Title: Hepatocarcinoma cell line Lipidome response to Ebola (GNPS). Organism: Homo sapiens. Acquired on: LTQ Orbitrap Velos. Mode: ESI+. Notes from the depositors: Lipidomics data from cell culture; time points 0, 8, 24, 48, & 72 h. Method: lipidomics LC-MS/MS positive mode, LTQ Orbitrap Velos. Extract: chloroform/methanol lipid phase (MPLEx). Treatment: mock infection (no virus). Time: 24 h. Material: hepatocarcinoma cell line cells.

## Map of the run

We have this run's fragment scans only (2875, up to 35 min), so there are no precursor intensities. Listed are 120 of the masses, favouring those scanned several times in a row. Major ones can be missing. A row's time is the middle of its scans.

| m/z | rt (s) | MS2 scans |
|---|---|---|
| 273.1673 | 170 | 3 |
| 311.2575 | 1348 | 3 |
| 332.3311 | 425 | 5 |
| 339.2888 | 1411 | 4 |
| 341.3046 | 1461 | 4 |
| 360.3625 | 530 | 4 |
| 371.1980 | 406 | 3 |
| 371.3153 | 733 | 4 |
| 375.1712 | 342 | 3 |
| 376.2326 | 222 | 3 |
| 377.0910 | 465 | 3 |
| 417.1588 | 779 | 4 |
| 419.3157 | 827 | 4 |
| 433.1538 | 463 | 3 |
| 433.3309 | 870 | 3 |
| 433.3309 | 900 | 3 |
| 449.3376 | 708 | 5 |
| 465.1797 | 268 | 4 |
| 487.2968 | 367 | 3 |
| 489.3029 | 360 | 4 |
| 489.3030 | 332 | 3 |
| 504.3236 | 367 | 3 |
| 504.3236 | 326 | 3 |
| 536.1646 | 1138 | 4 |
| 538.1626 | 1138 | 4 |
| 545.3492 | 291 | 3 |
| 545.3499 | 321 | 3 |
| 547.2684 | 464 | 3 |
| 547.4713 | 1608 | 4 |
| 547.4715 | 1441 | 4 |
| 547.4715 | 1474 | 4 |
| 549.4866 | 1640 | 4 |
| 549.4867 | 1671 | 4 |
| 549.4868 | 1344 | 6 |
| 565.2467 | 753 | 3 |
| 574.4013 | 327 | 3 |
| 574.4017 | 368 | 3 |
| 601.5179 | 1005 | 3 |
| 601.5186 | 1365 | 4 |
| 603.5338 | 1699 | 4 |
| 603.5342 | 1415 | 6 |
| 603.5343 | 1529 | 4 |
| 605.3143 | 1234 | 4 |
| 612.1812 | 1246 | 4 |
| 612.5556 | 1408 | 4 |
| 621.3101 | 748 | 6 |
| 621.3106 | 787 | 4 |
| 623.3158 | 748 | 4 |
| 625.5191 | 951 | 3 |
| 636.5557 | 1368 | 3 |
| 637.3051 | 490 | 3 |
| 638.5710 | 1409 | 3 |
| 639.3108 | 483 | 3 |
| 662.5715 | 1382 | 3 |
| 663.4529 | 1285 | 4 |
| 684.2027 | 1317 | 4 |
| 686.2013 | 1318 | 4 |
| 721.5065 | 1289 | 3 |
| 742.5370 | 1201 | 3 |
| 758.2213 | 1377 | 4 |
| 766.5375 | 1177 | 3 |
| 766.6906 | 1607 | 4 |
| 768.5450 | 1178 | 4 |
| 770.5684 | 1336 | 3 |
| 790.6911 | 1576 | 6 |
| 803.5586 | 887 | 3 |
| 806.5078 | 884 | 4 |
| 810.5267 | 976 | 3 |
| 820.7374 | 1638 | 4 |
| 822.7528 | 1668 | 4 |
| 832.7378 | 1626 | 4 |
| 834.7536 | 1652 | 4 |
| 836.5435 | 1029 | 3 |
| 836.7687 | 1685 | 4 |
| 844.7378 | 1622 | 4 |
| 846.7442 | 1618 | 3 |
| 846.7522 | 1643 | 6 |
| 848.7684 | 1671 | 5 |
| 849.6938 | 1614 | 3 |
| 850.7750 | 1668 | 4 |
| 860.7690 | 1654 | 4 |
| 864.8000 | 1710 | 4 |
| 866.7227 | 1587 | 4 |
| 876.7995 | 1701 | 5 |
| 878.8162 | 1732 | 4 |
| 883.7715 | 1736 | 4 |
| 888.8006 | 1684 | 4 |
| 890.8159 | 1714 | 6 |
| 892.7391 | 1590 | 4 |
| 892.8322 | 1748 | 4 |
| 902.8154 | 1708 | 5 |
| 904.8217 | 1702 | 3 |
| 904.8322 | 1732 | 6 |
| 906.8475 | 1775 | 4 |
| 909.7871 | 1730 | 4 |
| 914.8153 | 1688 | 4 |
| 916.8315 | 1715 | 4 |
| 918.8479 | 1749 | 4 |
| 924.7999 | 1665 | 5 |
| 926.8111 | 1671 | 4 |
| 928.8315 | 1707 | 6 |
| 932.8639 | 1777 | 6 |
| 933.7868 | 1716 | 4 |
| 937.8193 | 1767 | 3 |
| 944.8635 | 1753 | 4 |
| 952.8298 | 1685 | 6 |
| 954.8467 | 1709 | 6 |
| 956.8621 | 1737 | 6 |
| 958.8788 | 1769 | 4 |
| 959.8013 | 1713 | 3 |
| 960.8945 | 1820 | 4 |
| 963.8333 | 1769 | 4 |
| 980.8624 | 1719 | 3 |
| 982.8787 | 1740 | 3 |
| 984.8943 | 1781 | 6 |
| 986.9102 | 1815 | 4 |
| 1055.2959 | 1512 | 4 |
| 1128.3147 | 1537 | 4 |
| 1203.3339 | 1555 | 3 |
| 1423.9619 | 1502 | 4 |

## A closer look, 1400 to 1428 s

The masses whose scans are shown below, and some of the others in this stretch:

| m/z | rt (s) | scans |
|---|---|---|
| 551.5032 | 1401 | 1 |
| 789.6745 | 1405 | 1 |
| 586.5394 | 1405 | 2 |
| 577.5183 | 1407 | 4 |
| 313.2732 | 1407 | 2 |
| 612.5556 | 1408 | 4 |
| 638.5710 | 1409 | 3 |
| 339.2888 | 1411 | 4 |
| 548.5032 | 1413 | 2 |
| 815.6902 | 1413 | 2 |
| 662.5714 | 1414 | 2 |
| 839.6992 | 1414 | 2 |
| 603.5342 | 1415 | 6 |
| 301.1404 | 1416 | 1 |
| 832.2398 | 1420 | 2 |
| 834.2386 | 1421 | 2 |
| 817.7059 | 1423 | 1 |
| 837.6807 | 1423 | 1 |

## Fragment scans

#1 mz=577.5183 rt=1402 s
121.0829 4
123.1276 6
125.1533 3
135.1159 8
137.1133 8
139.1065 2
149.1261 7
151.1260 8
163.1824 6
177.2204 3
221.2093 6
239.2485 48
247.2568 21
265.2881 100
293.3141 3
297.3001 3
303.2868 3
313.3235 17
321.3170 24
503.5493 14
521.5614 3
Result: Best ion formula, uncertain: C37H69O4+.

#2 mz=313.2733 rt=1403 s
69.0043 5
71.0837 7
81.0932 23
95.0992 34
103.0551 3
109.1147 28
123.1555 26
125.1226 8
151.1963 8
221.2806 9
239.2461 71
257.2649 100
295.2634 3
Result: Best ion formula, uncertain: C19H37O3+. A better scan would help confirm this. Some main peaks are unassigned, so the spectrum may be mixed.

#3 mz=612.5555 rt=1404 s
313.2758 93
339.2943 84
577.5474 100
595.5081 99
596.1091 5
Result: Best ion formula, uncertain: C37H74NO5+.

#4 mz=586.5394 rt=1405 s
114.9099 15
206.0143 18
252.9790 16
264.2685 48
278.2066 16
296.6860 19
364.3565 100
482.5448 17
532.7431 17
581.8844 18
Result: Composition C35H72NO5+; not identified further. A better scan would help confirm this.

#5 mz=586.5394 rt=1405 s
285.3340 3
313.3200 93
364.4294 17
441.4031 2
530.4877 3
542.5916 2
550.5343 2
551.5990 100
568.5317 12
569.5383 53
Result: Best ion formula, uncertain: C35H72NO5+.

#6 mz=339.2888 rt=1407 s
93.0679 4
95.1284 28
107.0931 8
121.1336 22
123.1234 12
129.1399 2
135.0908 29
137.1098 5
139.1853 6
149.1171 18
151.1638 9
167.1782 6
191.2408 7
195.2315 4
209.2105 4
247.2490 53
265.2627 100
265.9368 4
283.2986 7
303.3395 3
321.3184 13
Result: Composition C21H39O3+; not identified further. A better scan would help confirm this. Some main peaks are unassigned, so the spectrum may be mixed.

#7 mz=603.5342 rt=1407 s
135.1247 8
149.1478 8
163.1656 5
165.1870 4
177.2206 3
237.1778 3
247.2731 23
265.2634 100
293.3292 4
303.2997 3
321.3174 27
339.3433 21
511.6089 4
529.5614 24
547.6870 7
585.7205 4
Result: Best ion formula, uncertain: C39H71O4+. A better scan would help confirm this.

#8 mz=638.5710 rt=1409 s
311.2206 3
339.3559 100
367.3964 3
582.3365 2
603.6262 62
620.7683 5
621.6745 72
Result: Best ion formula, uncertain: C39H76NO5+. Some main peaks are unassigned, so the spectrum may be mixed.

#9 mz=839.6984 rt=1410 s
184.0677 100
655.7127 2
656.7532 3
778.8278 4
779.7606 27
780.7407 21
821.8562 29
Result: Composition C49H96N2O6P+; not identified further. A better scan would help confirm this.

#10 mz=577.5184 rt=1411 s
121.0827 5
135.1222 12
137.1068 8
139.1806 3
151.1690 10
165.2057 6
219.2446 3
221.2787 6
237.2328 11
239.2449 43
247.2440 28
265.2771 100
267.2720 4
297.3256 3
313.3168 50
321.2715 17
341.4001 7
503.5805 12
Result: Best ion formula, uncertain: C37H69O4+. A better scan would help confirm this.

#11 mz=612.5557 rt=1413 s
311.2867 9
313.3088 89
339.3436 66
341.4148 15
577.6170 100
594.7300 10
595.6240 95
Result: Composition C37H74NO5+; not identified further. A better scan would help confirm this. Some main peaks are unassigned, so the spectrum may be mixed.

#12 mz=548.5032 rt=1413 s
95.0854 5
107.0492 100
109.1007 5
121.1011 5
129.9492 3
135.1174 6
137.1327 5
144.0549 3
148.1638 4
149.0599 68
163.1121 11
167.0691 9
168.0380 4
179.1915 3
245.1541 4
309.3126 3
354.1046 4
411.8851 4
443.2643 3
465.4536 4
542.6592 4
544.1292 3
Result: [M+NH4]+ of C35H62O3; probably Irganox 1076, CCCCCCCCCCCCCCCCCCOC(=O)CCc1cc(C(C)(C)C)c(O)c(C(C)(C)C)c1 or a near isomer. Estimated probability 0.78. Class: Fatty Acyls.
Peaks: 163.1121 C11H15O+; 149.0599 C9H9O2+; 137.1327 C10H17+; 135.1174 C10H15+; 121.1011 C9H13+; 109.1007 C8H13+; 107.0492 C7H7O+; 95.0854 C7H11+

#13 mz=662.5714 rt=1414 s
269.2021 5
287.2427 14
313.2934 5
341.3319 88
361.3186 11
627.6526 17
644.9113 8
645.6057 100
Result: Best ion formula, uncertain: C41H76NO5+. A better scan would help confirm this. Some main peaks are unassigned, so the spectrum may be mixed.

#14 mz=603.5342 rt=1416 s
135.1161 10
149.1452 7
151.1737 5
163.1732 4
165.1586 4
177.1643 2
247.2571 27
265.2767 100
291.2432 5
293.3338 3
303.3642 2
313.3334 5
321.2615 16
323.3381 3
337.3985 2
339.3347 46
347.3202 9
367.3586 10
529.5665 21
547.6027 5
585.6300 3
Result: Best ion formula, uncertain: C39H71O4+. Some main peaks are unassigned, so the spectrum may be mixed.

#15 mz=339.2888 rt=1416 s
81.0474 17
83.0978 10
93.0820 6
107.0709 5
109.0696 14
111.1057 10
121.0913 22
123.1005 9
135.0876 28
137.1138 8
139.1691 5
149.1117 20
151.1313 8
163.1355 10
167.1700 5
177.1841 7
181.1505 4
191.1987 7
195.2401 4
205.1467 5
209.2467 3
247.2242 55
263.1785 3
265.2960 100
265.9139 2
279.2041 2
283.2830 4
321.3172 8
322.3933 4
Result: Composition C21H39O3+; not identified further. A better scan would help confirm this. Some main peaks are unassigned, so the spectrum may be mixed.

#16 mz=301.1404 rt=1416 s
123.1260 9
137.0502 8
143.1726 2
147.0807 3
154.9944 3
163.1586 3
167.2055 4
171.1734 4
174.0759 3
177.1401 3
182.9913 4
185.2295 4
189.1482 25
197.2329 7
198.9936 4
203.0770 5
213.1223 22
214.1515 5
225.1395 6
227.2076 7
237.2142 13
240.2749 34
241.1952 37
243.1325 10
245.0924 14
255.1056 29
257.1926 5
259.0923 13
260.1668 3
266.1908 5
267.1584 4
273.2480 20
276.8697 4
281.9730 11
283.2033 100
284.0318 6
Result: Best ion formula, uncertain: C16H22NaO4+. A better scan would help confirm this. Some main peaks are unassigned, so the spectrum may be mixed.

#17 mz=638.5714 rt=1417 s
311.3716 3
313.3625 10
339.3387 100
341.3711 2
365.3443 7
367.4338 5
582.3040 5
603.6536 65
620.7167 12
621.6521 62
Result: Composition C39H76NO5+; not identified further. A better scan would help confirm this. Some main peaks are unassigned, so the spectrum may be mixed.

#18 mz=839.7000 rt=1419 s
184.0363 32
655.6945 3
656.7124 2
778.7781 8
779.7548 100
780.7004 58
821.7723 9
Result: Best ion formula, uncertain: C49H96N2O6P+. A better scan would help confirm this.

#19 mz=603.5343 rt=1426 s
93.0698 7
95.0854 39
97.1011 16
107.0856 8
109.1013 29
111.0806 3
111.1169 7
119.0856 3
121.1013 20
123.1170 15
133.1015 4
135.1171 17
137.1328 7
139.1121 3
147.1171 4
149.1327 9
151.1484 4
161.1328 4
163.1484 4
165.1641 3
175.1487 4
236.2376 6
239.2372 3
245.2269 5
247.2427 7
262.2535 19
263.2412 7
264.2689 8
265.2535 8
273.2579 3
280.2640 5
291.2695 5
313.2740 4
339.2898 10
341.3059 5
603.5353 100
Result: Ion C39H71O4+, likely [M+H-H2O]+ of C39H72O5; structure open. Estimated probability 0.88. Class: Glycerolipids.
Peaks: 603.5353 C39H71O4+ precursor; 341.3059 C21H41O3+; 339.2898 C21H39O3+; 313.2740 C19H37O3+; 291.2695 C20H35O+; 273.2579 C20H33+; 265.2535 C18H33O+; 247.2427 C18H31+; 245.2269 C18H29+; 239.2372 C16H31O+; 175.1487 C13H19+; 165.1641 C12H21+; 163.1484 C12H19+; 161.1328 C12H17+; 151.1484 C11H19+; 149.1327 C11H17+; 147.1171 C11H15+; 139.1121 C9H15O+; 137.1328 C10H17+; 135.1171 C10H15+; 133.1015 C10H13+; 123.1170 C9H15+; 121.1013 C9H13+; 119.0856 C9H11+; 111.1169 C8H15+; 111.0806 C7H11O+; 109.1013 C8H13+; 107.0856 C8H11+; 97.1011 C7H13+; 95.0854 C7H11+; 93.0698 C7H9+

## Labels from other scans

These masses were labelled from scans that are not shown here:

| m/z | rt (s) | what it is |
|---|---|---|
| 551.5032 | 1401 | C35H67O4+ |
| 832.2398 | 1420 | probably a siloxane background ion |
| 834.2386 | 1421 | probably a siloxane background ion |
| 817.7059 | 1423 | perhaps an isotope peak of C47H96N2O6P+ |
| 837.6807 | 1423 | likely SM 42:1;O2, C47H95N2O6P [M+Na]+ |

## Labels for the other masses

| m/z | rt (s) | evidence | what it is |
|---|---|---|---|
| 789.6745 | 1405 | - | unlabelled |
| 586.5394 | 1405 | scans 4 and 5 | probably C35H72NO5+ |
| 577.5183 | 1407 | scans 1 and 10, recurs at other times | tentatively C37H69O4+ (perhaps background, or a peak's tail) |
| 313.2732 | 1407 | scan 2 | tentatively C19H37O3+ (the spectrum may be mixed) |
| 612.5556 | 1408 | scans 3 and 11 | tentatively C37H74NO5+ |
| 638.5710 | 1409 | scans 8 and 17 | tentatively C39H76NO5+ (the spectrum may be mixed) |
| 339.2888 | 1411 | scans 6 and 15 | probably C21H39O3+ (the spectrum may be mixed) |
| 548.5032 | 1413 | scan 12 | likely Irganox 1076 or an isomer, C35H62O3 [M+NH4]+, usually a lab contaminant |
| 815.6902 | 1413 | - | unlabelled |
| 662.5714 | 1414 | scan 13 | tentatively C41H76NO5+ (the spectrum may be mixed) |
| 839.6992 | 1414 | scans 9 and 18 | probably C49H96N2O6P+ |
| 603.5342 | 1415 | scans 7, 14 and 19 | probably C39H72O5 [M+H-H2O]+ |
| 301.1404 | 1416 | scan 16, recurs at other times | tentatively C16H22NaO4+ (the spectrum may be mixed) (perhaps background, or a peak's tail) |